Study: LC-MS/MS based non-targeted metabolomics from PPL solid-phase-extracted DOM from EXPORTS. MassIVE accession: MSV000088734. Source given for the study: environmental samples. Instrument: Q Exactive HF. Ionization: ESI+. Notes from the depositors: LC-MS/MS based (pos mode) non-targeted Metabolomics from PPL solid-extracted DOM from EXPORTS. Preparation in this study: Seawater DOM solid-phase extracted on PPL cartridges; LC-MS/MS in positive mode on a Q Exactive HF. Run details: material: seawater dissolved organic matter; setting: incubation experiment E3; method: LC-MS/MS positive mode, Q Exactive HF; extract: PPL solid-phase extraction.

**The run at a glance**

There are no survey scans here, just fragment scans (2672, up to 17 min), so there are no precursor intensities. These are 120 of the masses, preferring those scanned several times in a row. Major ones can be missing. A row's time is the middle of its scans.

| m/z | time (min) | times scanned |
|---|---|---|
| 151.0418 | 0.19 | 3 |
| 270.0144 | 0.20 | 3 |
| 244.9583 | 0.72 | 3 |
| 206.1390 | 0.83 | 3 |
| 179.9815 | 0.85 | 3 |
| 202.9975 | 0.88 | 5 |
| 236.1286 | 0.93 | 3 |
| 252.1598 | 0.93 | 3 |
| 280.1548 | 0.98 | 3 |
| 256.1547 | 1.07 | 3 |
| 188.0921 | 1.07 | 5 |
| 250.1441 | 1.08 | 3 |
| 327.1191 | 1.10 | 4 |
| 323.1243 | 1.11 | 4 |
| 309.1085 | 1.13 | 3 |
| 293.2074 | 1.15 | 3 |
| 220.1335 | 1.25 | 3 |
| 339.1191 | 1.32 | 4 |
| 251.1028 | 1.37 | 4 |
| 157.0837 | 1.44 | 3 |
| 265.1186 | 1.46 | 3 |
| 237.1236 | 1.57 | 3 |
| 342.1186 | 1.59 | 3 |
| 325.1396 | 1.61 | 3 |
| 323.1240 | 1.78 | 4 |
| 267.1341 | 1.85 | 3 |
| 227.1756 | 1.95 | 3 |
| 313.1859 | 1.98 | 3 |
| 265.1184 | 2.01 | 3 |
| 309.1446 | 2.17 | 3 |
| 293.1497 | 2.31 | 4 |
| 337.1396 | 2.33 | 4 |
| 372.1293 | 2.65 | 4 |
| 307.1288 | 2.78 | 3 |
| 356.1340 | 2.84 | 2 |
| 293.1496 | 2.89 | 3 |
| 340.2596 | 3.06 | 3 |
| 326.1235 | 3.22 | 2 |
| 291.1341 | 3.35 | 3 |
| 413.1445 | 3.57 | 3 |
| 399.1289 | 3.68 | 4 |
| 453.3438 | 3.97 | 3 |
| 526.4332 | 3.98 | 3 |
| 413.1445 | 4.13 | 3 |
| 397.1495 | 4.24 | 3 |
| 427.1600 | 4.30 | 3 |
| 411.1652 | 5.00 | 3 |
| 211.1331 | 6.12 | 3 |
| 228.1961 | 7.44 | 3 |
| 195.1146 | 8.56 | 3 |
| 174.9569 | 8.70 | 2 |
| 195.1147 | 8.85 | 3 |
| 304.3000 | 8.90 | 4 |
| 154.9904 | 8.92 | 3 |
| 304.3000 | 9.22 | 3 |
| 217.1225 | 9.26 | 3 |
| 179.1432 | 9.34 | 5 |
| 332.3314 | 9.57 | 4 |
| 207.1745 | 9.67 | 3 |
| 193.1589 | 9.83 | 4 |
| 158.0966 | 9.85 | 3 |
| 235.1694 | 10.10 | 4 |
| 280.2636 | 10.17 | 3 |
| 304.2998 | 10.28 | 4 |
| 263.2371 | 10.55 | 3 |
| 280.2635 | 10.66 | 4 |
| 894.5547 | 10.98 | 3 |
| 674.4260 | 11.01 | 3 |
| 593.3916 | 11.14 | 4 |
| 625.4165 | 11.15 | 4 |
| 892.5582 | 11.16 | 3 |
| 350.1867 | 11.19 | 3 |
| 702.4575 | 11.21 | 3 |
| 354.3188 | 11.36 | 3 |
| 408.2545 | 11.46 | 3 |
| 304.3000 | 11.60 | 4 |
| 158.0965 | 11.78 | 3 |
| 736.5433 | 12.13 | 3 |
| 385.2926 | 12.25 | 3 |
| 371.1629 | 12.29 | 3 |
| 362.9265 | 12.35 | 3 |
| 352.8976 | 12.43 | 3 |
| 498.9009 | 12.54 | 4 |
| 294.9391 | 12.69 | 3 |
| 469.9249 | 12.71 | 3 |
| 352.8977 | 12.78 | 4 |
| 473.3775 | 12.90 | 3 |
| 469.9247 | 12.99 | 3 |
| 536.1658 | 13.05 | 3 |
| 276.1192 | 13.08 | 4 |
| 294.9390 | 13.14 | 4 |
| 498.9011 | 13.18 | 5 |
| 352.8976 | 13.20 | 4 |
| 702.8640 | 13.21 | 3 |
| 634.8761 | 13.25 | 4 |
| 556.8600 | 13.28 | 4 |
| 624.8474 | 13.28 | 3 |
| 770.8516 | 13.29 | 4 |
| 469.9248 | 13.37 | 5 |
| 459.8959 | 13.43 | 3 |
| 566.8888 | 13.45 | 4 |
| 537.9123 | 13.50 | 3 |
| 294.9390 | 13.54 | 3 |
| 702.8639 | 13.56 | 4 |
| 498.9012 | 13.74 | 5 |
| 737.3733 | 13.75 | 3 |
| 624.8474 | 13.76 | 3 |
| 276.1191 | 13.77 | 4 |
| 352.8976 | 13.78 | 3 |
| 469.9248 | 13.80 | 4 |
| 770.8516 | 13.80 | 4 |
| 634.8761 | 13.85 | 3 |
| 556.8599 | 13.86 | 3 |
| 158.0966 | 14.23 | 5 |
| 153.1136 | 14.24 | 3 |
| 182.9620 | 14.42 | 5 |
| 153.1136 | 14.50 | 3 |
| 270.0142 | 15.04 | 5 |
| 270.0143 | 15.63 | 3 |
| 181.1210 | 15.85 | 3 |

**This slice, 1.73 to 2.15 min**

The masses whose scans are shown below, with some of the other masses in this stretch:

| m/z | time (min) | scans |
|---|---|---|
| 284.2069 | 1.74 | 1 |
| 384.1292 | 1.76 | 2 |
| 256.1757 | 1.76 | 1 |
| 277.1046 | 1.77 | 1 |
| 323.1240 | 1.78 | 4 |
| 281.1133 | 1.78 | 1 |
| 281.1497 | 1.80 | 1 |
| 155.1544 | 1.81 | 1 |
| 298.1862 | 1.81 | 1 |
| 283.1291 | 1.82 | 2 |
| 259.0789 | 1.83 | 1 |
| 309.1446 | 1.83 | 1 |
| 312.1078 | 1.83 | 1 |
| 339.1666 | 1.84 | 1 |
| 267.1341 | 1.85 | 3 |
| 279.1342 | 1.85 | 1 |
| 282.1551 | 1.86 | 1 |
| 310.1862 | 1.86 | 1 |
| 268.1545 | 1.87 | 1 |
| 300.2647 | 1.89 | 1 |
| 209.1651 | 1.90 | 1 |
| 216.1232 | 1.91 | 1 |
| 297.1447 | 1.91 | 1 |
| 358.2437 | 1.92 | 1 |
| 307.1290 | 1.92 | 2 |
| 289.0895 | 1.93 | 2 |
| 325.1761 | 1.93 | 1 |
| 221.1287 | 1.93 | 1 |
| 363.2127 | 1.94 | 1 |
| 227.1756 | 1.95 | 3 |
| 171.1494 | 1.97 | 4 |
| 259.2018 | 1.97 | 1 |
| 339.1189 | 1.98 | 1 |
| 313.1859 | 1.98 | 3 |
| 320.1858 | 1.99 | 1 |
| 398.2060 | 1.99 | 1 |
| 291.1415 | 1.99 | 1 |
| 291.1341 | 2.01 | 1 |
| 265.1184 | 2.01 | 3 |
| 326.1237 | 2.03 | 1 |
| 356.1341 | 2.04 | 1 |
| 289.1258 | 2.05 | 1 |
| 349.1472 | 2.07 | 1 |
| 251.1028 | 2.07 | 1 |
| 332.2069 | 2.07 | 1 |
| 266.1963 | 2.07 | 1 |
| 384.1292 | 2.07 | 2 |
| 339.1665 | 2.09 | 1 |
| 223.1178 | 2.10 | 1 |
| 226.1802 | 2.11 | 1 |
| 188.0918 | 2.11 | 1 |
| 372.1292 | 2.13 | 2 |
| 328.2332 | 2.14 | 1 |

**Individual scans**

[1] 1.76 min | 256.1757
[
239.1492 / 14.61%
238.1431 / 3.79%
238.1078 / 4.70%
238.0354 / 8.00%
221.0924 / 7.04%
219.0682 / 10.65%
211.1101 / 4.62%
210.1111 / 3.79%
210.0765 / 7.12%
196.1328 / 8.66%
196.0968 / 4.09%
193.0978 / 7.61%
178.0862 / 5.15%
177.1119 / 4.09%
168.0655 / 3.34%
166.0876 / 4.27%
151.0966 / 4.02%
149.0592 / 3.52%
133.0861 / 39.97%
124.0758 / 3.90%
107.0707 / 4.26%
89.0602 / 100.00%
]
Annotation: [M+NH4]+ of C10H22O6, probably pentaethylene glycol, OCCOCCOCCOCCOCCO. Likely class: Organooxygen compounds.
Annotated peaks: m/z 89.0602 C4H9O2+ (piece *CCOCCO); m/z 107.0707 C4H11O3+ (piece *OCCOCCO); m/z 133.0861 C6H13O3+ (piece *CCOCCOCCO); m/z 151.0966 C6H15O4+ (piece *OCCOCCOCCO); m/z 177.1119 C8H17O4+ (piece *CCOCCOCCOCCO); m/z 239.1492 C10H23O6+ (loss of NH3)
Ranked candidates for C10H22O6 [M+NH4]+: pentaethylene glycol, OCCOCCOCCOCCOCCO, p=0.86; not listed, p=0.14

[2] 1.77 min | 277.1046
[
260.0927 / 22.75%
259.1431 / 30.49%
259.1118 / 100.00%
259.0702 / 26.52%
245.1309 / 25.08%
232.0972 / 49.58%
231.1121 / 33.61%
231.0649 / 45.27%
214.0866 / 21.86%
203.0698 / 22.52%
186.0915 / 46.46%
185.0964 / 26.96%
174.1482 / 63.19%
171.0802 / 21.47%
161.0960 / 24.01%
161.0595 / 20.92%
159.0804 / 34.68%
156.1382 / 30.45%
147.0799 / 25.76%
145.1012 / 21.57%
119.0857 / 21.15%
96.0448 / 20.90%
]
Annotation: Comes out with scan 1, and the two masses fit one molecule, C10H22O6, as [M+NH4]+ there and [M+K]+ here. The ion is then C10H22KO6+.

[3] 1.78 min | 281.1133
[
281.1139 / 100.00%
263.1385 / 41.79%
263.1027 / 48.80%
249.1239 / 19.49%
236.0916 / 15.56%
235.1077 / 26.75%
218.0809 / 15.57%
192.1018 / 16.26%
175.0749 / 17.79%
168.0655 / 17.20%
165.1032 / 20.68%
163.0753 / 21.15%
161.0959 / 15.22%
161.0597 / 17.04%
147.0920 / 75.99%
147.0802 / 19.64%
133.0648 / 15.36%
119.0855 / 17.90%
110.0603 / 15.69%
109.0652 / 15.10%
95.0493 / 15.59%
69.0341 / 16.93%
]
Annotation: The ion is C13H17N2O5+.
Annotated peaks: m/z 69.0341 C4H5O+; m/z 95.0493 C6H7O+ (loss of C7H10N2O4); m/z 109.0652 C7H9O+ (loss of C6H8N2O4); m/z 110.0603 C6H8NO+ (loss of C7H9NO4); m/z 119.0855 C9H11+ (loss of C4H6N2O5); m/z 133.0648 C9H9O+ (loss of C4H8N2O4); m/z 147.0802 C10H11O+ (loss of C3H6N2O4); m/z 147.0920 C9H11N2+ (loss of C4H6O5); m/z 161.0597 C10H9O2+ (loss of C3H8N2O3); m/z 161.0959 C11H13O+ (loss of C2H4N2O4); m/z 163.0753 C10H11O2+ (loss of C3H6N2O3); m/z 165.1032 C9H13N2O+ (loss of C4H4O4); m/z 168.0655 C8H10NO3+ (loss of C5H7NO2); m/z 192.1018 C11H14NO2+ (loss of C2H3NO3); m/z 218.0809 C12H12NO3+ (loss of CH5NO2); m/z 235.1077 C12H15N2O3+ (loss of CH2O2); m/z 236.0916 C12H14NO4+ (loss of CH3NO); m/z 263.1027 C13H15N2O4+ (loss of H2O); m/z 281.1139 C13H17N2O5+ precursor

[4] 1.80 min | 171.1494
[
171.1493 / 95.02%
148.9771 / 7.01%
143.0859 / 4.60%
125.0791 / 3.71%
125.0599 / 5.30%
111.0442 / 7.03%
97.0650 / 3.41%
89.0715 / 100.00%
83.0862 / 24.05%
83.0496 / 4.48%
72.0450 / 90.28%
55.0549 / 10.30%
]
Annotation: C9H19N2O+; most likely C9H18N2O as [M+H]+. No structure assigned.
Annotated peaks: m/z 55.0549 C4H7+ (loss of C5H12N2O); m/z 72.0450 C3H6NO+ (loss of C6H13N); m/z 83.0496 C5H7O+ (loss of C4H12N2); m/z 83.0862 C6H11+ (loss of C3H8N2O); m/z 89.0715 C3H9N2O+ (loss of C6H10); m/z 171.1493 C9H19N2O+ precursor
Ranked candidates for C9H18N2O [M+H]+: 3-Cyclohexyl-1,1-dimethylurea, CN(C)C(=O)NC1CCCCC1, p=0.43; not listed, p=0.57

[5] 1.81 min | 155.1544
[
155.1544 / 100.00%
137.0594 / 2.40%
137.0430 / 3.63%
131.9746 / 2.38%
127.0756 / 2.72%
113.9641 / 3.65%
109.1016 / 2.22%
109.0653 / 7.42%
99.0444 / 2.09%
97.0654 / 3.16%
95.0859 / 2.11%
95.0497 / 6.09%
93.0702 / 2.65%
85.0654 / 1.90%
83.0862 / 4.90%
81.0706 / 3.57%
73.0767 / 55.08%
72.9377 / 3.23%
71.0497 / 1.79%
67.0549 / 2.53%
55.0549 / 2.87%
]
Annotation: The ion is C9H19N2+. Likely class: Organonitrogen compounds.
Annotated peaks: m/z 55.0549 C4H7+ (loss of C5H12N2); m/z 67.0549 C5H7+ (loss of C4H12N2); m/z 73.0767 C3H9N2+ (loss of C6H10); m/z 81.0706 C6H9+ (loss of C3H10N2); m/z 83.0862 C6H11+ (loss of C3H8N2); m/z 109.1016 C8H13+ (loss of CH6N2); m/z 155.1544 C9H19N2+ precursor

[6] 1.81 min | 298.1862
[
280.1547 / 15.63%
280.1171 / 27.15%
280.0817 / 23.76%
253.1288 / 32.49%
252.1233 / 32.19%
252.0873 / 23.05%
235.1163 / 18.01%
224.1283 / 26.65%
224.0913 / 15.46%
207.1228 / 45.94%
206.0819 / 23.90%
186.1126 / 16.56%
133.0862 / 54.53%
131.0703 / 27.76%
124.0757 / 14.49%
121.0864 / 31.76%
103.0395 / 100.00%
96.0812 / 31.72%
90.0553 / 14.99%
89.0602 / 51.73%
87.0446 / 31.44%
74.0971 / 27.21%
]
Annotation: The ion is C12H28NO7+.
Annotated peaks: m/z 87.0446 C4H7O2+; m/z 89.0602 C4H9O2+; m/z 103.0395 C4H7O3+; m/z 121.0864 C5H13O3+ (loss of C7H15NO4); m/z 131.0703 C6H11O3+; m/z 133.0862 C6H13O3+ (loss of C6H15NO4); m/z 186.1126 C9H16NO3+; m/z 207.1228 C9H19O5+ (loss of C3H9NO2); m/z 253.1288 C10H21O7+ (loss of C2H7N)

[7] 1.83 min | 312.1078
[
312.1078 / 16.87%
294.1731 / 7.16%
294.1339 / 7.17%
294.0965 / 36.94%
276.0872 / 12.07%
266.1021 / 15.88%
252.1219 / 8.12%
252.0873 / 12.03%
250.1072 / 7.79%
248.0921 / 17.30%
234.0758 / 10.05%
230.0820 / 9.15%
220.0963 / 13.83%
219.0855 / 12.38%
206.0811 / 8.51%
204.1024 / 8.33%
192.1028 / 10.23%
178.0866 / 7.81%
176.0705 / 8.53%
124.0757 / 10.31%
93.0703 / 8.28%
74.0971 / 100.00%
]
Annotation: C14H18NO7+; most likely C14H17NO7 as [M+H]+. No structure assigned.
Annotated peaks: m/z 74.0971 C4H12N+; m/z 93.0703 C7H9+; m/z 124.0757 C7H10NO+ (loss of C7H8O6); m/z 176.0705 C10H10NO2+ (loss of C4H8O5); m/z 178.0866 C10H12NO2+ (loss of C4H6O5); m/z 192.1028 C11H14NO2+ (loss of C3H4O5); m/z 204.1024 C12H14NO2+ (loss of C2H4O5); m/z 206.0811 C11H12NO3+ (loss of C3H6O4); m/z 230.0820 C13H12NO3+; m/z 248.0921 C13H14NO4+ (loss of CH2O2 + H2O); m/z 252.0873 C12H14NO5+ (loss of C2H4O2); m/z 276.0872 C14H14NO5+ (loss of 2 H2O); m/z 312.1078 C14H18NO7+ precursor
Ranked candidates for C14H17NO7 [M+H]+: Dhurrin, N#CC(OC1OC(CO)C(O)C(O)C1O)c1ccc(O)cc1, p=0.39; p-Glucosyloxymandelonitrile, N#CC(O)c1ccc(OC2OC(CO)C(O)C(O)C2O)cc1, p=0.03; not listed, p=0.58

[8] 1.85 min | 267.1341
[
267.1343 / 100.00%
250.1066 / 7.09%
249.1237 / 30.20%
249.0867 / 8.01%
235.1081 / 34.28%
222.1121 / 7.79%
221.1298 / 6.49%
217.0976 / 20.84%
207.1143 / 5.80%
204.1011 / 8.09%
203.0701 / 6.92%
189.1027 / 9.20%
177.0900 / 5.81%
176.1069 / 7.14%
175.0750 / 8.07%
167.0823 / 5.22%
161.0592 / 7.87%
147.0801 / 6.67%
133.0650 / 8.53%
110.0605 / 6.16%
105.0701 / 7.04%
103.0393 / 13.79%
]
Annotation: The ion is C13H19N2O4+.
Annotated peaks: m/z 103.0393 C4H7O3+ (loss of C9H12N2O); m/z 105.0701 C8H9+ (loss of C5H10N2O4); m/z 110.0605 C6H8NO+ (loss of C7H11NO3); m/z 133.0650 C9H9O+ (loss of C4H10N2O3); m/z 147.0801 C10H11O+ (loss of C3H8N2O3); m/z 167.0823 C8H11N2O2+ (loss of C5H8O2); m/z 175.0750 C11H11O2+ (loss of C2H8N2O2); m/z 176.1069 C11H14NO+ (loss of C2H5NO3); m/z 189.1027 C11H13N2O+ (loss of C2H6O3); m/z 203.0701 C12H11O3+; m/z 207.1143 C11H15N2O2+ (loss of C2H4O2); m/z 217.0976 C12H13N2O2+; m/z 221.1298 C12H17N2O2+ (loss of CH2O2); m/z 235.1081 C12H15N2O3+ (loss of CH4O); m/z 249.1237 C13H17N2O3+ (loss of H2O); m/z 267.1343 C13H19N2O4+ precursor

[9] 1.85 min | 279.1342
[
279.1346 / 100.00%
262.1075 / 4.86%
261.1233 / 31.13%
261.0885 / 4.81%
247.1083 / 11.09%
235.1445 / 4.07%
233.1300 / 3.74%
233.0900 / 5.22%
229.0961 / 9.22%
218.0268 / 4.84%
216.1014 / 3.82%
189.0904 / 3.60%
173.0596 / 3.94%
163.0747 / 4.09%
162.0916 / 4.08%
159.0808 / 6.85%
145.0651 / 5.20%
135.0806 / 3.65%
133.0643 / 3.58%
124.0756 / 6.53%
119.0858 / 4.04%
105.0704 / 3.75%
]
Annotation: The ion is C14H19N2O4+.
Annotated peaks: m/z 105.0704 C8H9+ (loss of C6H10N2O4); m/z 119.0858 C9H11+ (loss of C5H8N2O4); m/z 124.0756 C7H10NO+ (loss of C7H9NO3); m/z 133.0643 C9H9O+ (loss of C5H10N2O3); m/z 135.0806 C9H11O+ (loss of C5H8N2O3); m/z 145.0651 C10H9O+ (loss of C4H10N2O3); m/z 159.0808 C11H11O+ (loss of C3H8N2O3); m/z 162.0916 C10H12NO+ (loss of C4H7NO3); m/z 173.0596 C11H9O2+ (loss of C3H10N2O2); m/z 233.1300 C13H17N2O2+ (loss of CH2O2); m/z 235.1445 C13H19N2O2+ (loss of CO2); m/z 247.1083 C13H15N2O3+ (loss of CH4O); m/z 261.1233 C14H17N2O3+ (loss of H2O); m/z 262.1075 C14H16NO4+ (loss of NH3); m/z 279.1346 C14H19N2O4+ precursor

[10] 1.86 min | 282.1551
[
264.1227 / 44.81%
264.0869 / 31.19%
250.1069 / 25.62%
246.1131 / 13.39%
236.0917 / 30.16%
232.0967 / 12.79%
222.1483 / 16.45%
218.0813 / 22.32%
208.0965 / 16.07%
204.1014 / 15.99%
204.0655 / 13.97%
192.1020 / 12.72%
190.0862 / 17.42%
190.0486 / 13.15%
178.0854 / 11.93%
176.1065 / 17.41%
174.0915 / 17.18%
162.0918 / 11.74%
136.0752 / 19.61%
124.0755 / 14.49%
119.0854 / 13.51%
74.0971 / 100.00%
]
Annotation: Fragments with one fitting formula: 74.0971 C4H12N+.

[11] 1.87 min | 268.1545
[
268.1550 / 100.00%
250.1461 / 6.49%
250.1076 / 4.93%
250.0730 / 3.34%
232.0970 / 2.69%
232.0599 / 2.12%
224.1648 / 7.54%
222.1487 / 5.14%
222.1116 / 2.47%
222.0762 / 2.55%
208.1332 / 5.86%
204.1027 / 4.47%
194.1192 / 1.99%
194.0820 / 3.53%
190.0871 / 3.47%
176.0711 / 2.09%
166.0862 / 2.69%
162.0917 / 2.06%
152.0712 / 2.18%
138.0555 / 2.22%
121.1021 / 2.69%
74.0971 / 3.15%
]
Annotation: The ion is C14H22NO4+.
Annotated peaks: m/z 74.0971 C4H12N+ (loss of C10H10O4); m/z 121.1021 C9H13+ (loss of C5H9NO4); m/z 138.0555 C7H8NO2+ (loss of C7H14O2); m/z 152.0712 C8H10NO2+ (loss of C6H12O2); m/z 162.0917 C10H12NO+ (loss of C4H10O3); m/z 166.0862 C9H12NO2+ (loss of C5H10O2); m/z 190.0871 C11H12NO2+; m/z 194.0820 C10H12NO3+ (loss of C4H10O); m/z 204.1027 C12H14NO2+; m/z 208.1332 C12H18NO2+ (loss of C2H4O2); m/z 222.1487 C13H20NO2+ (loss of CH2O2); m/z 224.1648 C13H22NO2+ (loss of CO2); m/z 268.1550 C14H22NO4+ precursor

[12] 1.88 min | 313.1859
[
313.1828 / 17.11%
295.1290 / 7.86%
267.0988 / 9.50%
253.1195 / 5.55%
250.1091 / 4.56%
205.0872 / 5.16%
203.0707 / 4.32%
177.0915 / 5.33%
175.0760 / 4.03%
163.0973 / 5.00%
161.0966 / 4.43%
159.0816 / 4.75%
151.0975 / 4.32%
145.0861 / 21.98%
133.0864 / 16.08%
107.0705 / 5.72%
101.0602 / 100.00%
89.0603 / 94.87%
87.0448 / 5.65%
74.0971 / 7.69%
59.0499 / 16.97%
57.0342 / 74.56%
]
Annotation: C13H29O8+; most likely C13H28O8 as [M+H]+. No structure assigned. Likely class: Glycerolipids.
Annotated peaks: m/z 57.0342 C3H5O+; m/z 59.0499 C3H7O+; m/z 87.0448 C4H7O2+; m/z 89.0603 C4H9O2+; m/z 101.0602 C5H9O2+; m/z 107.0705 C4H11O3+; m/z 133.0864 C6H13O3+ (loss of C7H16O5); m/z 145.0861 C7H13O3+; m/z 151.0975 C6H15O4+ (loss of C7H14O4); m/z 159.0816 C11H11O+; m/z 161.0966 C11H13O+; m/z 163.0973 C7H15O4+ (loss of C6H14O4)
Ranked candidates for C13H28O8 [M+H]+: OCCOCCOCCOCC(O)COCCOCCO (in silico), p=0.13; OCCOCCOCCOCC(CO)OCCOCCO, p=0.08; OCCOCCOCC(COCCO)OCCOCCO, p=0.04; pentaerythritol ethoxylate (3/4 EO/OH), OCCOCC(COCCO)(COCCO)COCCO, p=0.03; not listed, p=0.72

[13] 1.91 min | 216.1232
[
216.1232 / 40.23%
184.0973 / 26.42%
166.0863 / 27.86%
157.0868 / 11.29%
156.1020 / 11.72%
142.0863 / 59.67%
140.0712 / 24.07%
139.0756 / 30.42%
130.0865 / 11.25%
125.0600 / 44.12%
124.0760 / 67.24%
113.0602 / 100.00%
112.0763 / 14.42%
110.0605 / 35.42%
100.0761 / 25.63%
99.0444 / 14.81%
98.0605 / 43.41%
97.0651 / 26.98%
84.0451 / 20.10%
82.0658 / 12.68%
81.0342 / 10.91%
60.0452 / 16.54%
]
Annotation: The ion is C10H18NO4+.
Annotated peaks: m/z 60.0452 C2H6NO+ (loss of C8H12O3); m/z 81.0342 C5H5O+ (loss of C5H13NO3); m/z 82.0658 C5H8N+ (loss of C5H10O4); m/z 84.0451 C4H6NO+ (loss of C6H12O3); m/z 97.0651 C6H9O+ (loss of C4H9NO3); m/z 98.0605 C5H8NO+ (loss of C5H10O3); m/z 99.0444 C5H7O2+ (loss of C5H11NO2); m/z 100.0761 C5H10NO+ (loss of C5H8O3); m/z 110.0605 C6H8NO+ (loss of C4H10O3); m/z 112.0763 C6H10NO+ (loss of C4H8O3); m/z 113.0602 C6H9O2+ (loss of C4H9NO2); m/z 124.0760 C7H10NO+ (loss of C3H8O3); m/z 125.0600 C7H9O2+ (loss of C3H9NO2); m/z 130.0865 C6H12NO2+ (loss of C4H6O2); m/z 139.0756 C8H11O2+ (loss of C2H7NO2); m/z 140.0712 C7H10NO2+ (loss of C3H8O2); m/z 142.0863 C7H12NO2+ (loss of C3H6O2); m/z 156.1020 C8H14NO2+ (loss of C2H4O2); m/z 157.0868 C8H13O3+ (loss of C2H5NO); m/z 166.0863 C9H12NO2+; m/z 184.0973 C9H14NO3+ (loss of CH4O); m/z 216.1232 C10H18NO4+ precursor

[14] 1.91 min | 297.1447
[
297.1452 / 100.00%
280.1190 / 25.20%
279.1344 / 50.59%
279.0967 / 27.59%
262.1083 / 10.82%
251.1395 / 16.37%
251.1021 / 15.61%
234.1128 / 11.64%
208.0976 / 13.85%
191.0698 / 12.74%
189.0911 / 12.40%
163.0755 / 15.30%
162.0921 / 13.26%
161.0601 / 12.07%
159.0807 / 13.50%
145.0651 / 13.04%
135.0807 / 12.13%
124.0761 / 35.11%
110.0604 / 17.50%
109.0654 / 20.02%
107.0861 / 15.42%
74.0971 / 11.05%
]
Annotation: The ion is C14H21N2O5+.
Annotated peaks: m/z 74.0971 C4H12N+; m/z 107.0861 C8H11+ (loss of C6H10N2O5); m/z 109.0654 C7H9O+ (loss of C7H12N2O4); m/z 110.0604 C6H8NO+ (loss of C8H13NO4); m/z 124.0761 C7H10NO+ (loss of C7H11NO4); m/z 135.0807 C9H11O+ (loss of C5H10N2O4); m/z 145.0651 C10H9O+ (loss of C4H12N2O4); m/z 159.0807 C11H11O+ (loss of C3H10N2O4); m/z 161.0601 C10H9O2+ (loss of C4H12N2O3); m/z 162.0921 C10H12NO+ (loss of C4H9NO4); m/z 163.0755 C10H11O2+ (loss of C4H10N2O3); m/z 189.0911 C12H13O2+ (loss of C2H8N2O3); m/z 208.0976 C11H14NO3+ (loss of C3H7NO2); m/z 234.1128 C13H16NO3+ (loss of CH5NO2); m/z 251.1395 C13H19N2O3+ (loss of CH2O2); m/z 262.1083 C14H16NO4+ (loss of H2O + NH3); m/z 279.1344 C14H19N2O4+ (loss of H2O); m/z 280.1190 C14H18NO5+ (loss of NH3); m/z 297.1452 C14H21N2O5+ precursor

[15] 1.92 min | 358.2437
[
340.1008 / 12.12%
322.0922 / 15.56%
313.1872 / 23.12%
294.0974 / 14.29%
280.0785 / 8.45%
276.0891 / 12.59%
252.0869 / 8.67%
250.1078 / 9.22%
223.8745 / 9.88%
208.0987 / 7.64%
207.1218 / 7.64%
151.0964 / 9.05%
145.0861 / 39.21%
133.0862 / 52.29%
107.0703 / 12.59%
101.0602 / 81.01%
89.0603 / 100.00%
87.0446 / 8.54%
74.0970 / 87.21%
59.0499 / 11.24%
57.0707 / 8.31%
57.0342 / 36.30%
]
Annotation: Best ion formula, uncertain: C15H36NO8+.
Annotated peaks: m/z 57.0342 C3H5O+; m/z 57.0707 C4H9+; m/z 59.0499 C3H7O+; m/z 87.0446 C4H7O2+; m/z 89.0603 C4H9O2+; m/z 101.0602 C5H9O2+; m/z 107.0703 C4H11O3+; m/z 133.0862 C6H13O3+; m/z 145.0861 C7H13O3+; m/z 151.0964 C6H15O4+; m/z 313.1872 C13H29O8+ (loss of C2H7N)

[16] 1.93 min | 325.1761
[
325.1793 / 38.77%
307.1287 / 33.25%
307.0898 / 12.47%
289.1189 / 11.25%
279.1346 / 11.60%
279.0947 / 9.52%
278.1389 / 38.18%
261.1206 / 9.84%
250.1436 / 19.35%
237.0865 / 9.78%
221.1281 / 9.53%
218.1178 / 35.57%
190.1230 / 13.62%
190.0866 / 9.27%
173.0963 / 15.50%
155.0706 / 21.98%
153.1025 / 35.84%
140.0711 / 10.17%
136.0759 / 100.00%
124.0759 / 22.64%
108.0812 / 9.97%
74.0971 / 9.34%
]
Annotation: Best ion formula, uncertain: C16H25N2O5+.
Annotated peaks: m/z 74.0971 C4H12N+; m/z 108.0812 C7H10N+; m/z 124.0759 C7H10NO+; m/z 136.0759 C8H10NO+ (loss of C8H15NO4); m/z 140.0711 C7H10NO2+ (loss of C9H15NO3); m/z 153.1025 C8H13N2O+ (loss of C8H12O4); m/z 155.0706 C8H11O3+ (loss of C8H14N2O2); m/z 173.0963 C12H13O+ (loss of C4H12N2O4); m/z 190.0866 C11H12NO2+ (loss of C5H13NO3); m/z 190.1230 C12H16NO+ (loss of C4H9NO4); m/z 218.1178 C13H16NO2+ (loss of C3H9NO3); m/z 250.1436 C14H20NO3+ (loss of C2H5NO2); m/z 278.1389 C15H20NO4+ (loss of CH5NO); m/z 279.1346 C14H19N2O4+ (loss of C2H6O); m/z 325.1793 C16H25N2O5+ precursor

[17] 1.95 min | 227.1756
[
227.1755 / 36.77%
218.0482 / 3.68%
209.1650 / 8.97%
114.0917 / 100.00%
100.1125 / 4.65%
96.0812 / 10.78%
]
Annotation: The ion is C12H23N2O2+.
Annotated peaks: m/z 96.0812 C6H10N+ (loss of C6H13NO2); m/z 100.1125 C6H14N+ (loss of C6H9NO2); m/z 114.0917 C6H12NO+ (loss of C6H11NO); m/z 209.1650 C12H21N2O+ (loss of H2O); m/z 227.1755 C12H23N2O2+ precursor

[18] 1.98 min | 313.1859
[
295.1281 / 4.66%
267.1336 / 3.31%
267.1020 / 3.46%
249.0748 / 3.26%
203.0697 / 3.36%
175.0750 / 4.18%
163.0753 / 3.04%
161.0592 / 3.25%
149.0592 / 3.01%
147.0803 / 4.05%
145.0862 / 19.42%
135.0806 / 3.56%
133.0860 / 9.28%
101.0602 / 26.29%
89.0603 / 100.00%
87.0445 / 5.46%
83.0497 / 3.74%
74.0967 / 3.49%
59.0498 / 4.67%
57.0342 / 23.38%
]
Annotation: C13H29O8+; most likely C13H28O8 as [M+H]+. No structure assigned. Likely class: Glycerolipids.
Annotated peaks: m/z 57.0342 C3H5O+; m/z 59.0498 C3H7O+; m/z 87.0445 C4H7O2+; m/z 89.0603 C4H9O2+; m/z 101.0602 C5H9O2+; m/z 133.0860 C6H13O3+ (loss of C7H16O5); m/z 145.0862 C7H13O3+; m/z 147.0803 C10H11O+
Ranked candidates for C13H28O8 [M+H]+: OCCOCCOCCOCC(O)COCCOCCO (in silico), p=0.13; OCCOCCOCCOCC(CO)OCCOCCO, p=0.08; OCCOCCOCC(COCCO)OCCOCCO, p=0.04; pentaerythritol ethoxylate (3/4 EO/OH), OCCOCC(COCCO)(COCCO)COCCO, p=0.03; not listed, p=0.72

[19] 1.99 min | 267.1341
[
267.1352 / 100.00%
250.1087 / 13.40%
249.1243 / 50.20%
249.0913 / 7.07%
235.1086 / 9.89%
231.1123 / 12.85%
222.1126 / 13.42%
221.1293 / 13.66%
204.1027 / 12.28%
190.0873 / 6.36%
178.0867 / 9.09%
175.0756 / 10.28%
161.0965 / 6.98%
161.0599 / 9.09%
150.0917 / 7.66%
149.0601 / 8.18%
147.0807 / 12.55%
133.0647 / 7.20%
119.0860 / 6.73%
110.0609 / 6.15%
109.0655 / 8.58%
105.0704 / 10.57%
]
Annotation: The ion is C13H19N2O4+.
Annotated peaks: m/z 105.0704 C8H9+ (loss of C5H10N2O4); m/z 109.0655 C7H9O+ (loss of C6H10N2O3); m/z 110.0609 C6H8NO+ (loss of C7H11NO3); m/z 119.0860 C9H11+ (loss of C4H8N2O4); m/z 133.0647 C9H9O+ (loss of C4H10N2O3); m/z 147.0807 C10H11O+ (loss of C3H8N2O3); m/z 149.0601 C9H9O2+ (loss of C4H10N2O2); m/z 150.0917 C9H12NO+ (loss of C4H7NO3); m/z 161.0599 C10H9O2+ (loss of C3H10N2O2); m/z 161.0965 C11H13O+ (loss of C2H6N2O3); m/z 175.0756 C11H11O2+ (loss of C2H8N2O2); m/z 178.0867 C10H12NO2+ (loss of C3H7NO2); m/z 190.0873 C11H12NO2+ (loss of C2H7NO2); m/z 204.1027 C12H14NO2+ (loss of CH5NO2); m/z 221.1293 C12H17N2O2+ (loss of CH2O2); m/z 222.1126 C12H16NO3+ (loss of CH3NO); m/z 235.1086 C12H15N2O3+ (loss of CH4O); m/z 249.1243 C13H17N2O3+ (loss of H2O); m/z 250.1087 C13H16NO4+ (loss of NH3); m/z 267.1352 C13H19N2O4+ precursor

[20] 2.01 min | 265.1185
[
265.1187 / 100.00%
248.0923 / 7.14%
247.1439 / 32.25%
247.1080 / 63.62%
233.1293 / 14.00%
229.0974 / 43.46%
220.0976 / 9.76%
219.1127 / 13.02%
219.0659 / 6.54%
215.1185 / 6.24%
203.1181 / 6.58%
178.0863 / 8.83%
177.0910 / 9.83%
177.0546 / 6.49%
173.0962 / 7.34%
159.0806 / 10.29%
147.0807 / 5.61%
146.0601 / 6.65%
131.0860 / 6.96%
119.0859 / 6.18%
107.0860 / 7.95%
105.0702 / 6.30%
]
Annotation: The ion is C13H17N2O4+.
Annotated peaks: m/z 105.0702 C8H9+ (loss of C5H8N2O4); m/z 107.0860 C8H11+ (loss of C5H6N2O4); m/z 119.0859 C9H11+ (loss of C4H6N2O4); m/z 131.0860 C10H11+ (loss of C3H6N2O4); m/z 146.0601 C9H8NO+ (loss of C4H9NO3); m/z 147.0807 C10H11O+ (loss of C3H6N2O3); m/z 159.0806 C11H11O+ (loss of C2H6N2O3); m/z 173.0962 C12H13O+ (loss of CH4N2O3); m/z 177.0546 C10H9O3+ (loss of C3H8N2O); m/z 177.0910 C11H13O2+ (loss of C2H4N2O2); m/z 178.0863 C10H12NO2+ (loss of C3H5NO2); m/z 203.1181 C12H15N2O+ (loss of CH2O3); m/z 219.0659 C12H11O4+ (loss of CH6N2); m/z 219.1127 C12H15N2O2+ (loss of CH2O2); m/z 220.0976 C12H14NO3+ (loss of CH3NO); m/z 229.0974 C13H13N2O2+ (loss of 2 H2O); m/z 247.1080 C13H15N2O3+ (loss of H2O); m/z 248.0923 C13H14NO4+ (loss of NH3); m/z 265.1187 C13H17N2O4+ precursor

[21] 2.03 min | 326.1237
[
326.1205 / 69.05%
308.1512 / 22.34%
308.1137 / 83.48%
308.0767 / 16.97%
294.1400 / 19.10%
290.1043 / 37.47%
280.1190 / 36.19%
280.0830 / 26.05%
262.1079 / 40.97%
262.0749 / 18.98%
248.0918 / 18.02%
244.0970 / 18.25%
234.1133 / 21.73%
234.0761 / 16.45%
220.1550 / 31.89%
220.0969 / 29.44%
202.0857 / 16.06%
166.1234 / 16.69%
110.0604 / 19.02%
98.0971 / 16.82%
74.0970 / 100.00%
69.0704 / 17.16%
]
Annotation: C15H20NO7+; most likely C15H19NO7 as [M+H]+. No structure assigned.
Annotated peaks: m/z 69.0704 C5H9+; m/z 74.0970 C4H12N+; m/z 98.0971 C6H12N+; m/z 110.0604 C6H8NO+; m/z 166.1234 C10H16NO+ (loss of C5H4O6); m/z 220.0969 C12H14NO3+ (loss of C3H6O4); m/z 234.0761 C12H12NO4+ (loss of C3H8O3); m/z 234.1133 C13H16NO3+ (loss of C2H4O4); m/z 244.0970 C14H14NO3+; m/z 248.0918 C13H14NO4+ (loss of C2H6O3); m/z 262.1079 C14H16NO4+ (loss of CH2O2 + H2O); m/z 280.0830 C13H14NO6+ (loss of C2H6O); m/z 280.1190 C14H18NO5+ (loss of CH2O2); m/z 290.1043 C15H16NO5+ (loss of 2 H2O); m/z 308.1137 C15H18NO6+ (loss of H2O)

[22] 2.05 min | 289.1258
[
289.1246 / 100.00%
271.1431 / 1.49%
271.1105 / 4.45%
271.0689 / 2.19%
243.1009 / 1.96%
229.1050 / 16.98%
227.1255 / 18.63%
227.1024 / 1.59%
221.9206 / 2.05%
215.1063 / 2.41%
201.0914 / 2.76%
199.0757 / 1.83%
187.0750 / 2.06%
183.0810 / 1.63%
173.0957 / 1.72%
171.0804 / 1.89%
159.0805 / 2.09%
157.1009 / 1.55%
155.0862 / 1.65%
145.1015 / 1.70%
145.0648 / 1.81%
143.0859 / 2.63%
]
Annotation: Mass differences fit C2H4O2 to 229.1050. Fragments with one fitting formula: 159.0805 C11H11O+, 155.0862 C12H11+, 145.1015 C11H13+, 145.0648 C10H9O+, 143.0859 C11H11+.

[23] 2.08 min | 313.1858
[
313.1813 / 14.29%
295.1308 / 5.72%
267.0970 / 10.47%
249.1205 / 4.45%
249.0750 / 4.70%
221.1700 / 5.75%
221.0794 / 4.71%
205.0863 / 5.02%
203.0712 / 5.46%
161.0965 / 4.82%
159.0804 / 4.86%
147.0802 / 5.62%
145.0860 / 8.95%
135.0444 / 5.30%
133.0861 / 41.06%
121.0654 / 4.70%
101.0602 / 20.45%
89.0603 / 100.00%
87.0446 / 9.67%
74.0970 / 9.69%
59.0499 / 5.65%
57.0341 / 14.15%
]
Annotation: C13H29O8+; most likely C13H28O8 as [M+H]+. No structure assigned.
Annotated peaks: m/z 57.0341 C3H5O+; m/z 59.0499 C3H7O+; m/z 87.0446 C4H7O2+; m/z 89.0603 C4H9O2+; m/z 101.0602 C5H9O2+; m/z 121.0654 C8H9O+; m/z 133.0861 C6H13O3+ (loss of C7H16O5); m/z 135.0444 C8H7O2+; m/z 145.0860 C7H13O3+; m/z 147.0802 C10H11O+; m/z 159.0804 C11H11O+; m/z 161.0965 C11H13O+

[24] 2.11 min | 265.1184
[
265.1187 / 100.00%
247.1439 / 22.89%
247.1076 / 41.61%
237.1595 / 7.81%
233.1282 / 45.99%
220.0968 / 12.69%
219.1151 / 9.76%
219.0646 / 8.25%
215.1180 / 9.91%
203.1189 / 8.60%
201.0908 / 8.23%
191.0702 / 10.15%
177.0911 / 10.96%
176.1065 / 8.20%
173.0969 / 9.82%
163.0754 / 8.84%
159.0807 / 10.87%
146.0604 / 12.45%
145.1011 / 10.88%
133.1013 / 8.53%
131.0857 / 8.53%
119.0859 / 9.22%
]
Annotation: The ion is C13H17N2O4+.
Annotated peaks: m/z 119.0859 C9H11+ (loss of C4H6N2O4); m/z 131.0857 C10H11+ (loss of C3H6N2O4); m/z 133.1013 C10H13+ (loss of C3H4N2O4); m/z 145.1011 C11H13+ (loss of C2H4N2O4); m/z 146.0604 C9H8NO+ (loss of C4H9NO3); m/z 159.0807 C11H11O+ (loss of C2H6N2O3); m/z 163.0754 C10H11O2+ (loss of C3H6N2O2); m/z 173.0969 C12H13O+ (loss of CH4N2O3); m/z 177.0911 C11H13O2+ (loss of C2H4N2O2); m/z 191.0702 C11H11O3+ (loss of C2H6N2O); m/z 203.1189 C12H15N2O+ (loss of CH2O3); m/z 220.0968 C12H14NO3+ (loss of CH3NO); m/z 247.1076 C13H15N2O3+ (loss of H2O); m/z 265.1187 C13H17N2O4+ precursor

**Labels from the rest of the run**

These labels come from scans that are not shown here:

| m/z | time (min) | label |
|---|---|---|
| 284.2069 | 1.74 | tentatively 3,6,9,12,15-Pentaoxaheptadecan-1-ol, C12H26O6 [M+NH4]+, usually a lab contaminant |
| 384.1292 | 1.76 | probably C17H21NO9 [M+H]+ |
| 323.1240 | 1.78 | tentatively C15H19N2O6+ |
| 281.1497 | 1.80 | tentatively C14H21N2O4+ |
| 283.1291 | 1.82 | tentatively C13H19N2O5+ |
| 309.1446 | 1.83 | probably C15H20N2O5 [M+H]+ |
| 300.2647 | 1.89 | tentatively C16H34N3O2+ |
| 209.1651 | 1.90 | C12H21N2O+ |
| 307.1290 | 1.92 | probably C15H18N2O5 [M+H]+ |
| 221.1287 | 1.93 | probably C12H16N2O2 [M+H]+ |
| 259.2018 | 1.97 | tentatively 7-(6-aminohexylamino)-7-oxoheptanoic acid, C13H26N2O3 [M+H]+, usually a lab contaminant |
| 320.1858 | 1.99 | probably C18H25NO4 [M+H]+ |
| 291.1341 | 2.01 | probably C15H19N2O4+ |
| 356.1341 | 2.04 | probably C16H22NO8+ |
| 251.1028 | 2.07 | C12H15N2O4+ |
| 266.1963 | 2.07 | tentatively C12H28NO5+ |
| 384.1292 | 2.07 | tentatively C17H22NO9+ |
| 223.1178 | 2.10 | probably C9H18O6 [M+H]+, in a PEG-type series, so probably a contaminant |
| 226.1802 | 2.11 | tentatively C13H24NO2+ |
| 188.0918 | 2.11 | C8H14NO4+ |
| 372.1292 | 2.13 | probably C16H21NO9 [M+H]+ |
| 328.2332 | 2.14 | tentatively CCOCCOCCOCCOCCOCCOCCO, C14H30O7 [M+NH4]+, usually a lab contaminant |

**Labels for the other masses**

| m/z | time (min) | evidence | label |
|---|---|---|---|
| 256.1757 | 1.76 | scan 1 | likely pentaethylene glycol, C10H22O6 [M+NH4]+, usually a lab contaminant |
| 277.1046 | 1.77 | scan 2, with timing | probably [M+K]+ of the molecule that gives 256.1757 (likely pentaethylene glycol), usually a lab contaminant |
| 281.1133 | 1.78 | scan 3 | C13H17N2O5+ |
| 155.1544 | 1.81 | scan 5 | C9H19N2+ |
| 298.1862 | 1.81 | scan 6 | C12H28NO7+, in a PEG-type series, so probably a contaminant |
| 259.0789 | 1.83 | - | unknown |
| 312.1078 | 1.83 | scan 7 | probably C14H17NO7 [M+H]+ |
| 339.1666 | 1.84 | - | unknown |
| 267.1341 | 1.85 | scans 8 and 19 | C13H19N2O4+ |
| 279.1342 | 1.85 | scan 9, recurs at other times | C14H19N2O4+ (perhaps background, or a peak's tail) |
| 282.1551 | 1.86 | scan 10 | unknown |
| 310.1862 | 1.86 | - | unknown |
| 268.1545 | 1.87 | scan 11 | C14H22NO4+ |
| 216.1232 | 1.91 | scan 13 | C10H18NO4+ |
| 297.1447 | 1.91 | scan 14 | C14H21N2O5+ |
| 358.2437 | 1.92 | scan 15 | tentatively C15H36NO8+ |
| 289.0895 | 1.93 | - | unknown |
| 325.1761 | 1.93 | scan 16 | tentatively C16H25N2O5+ |
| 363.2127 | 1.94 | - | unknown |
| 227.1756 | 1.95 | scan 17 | C12H23N2O2+ |
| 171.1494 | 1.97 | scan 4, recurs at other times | probably C9H18N2O [M+H]+ (perhaps background, or a peak's tail) |
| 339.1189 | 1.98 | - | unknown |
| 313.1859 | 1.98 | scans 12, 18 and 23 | probably C13H28O8 [M+H]+, in a PEG-type series, so probably a contaminant |
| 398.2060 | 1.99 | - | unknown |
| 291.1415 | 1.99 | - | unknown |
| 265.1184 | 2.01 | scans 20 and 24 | C13H17N2O4+ |
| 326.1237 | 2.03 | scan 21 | probably C15H19NO7 [M+H]+ |
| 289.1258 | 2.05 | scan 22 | unknown |
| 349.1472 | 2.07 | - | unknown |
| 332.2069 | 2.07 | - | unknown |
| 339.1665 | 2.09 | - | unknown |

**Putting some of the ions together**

- At 1.76 min, 2 masses probably come from one molecule, likely pentaethylene glycol (C10H22O6), usually a lab contaminant: 256.1757 [M+NH4]+ and 277.1046 [M+K]+.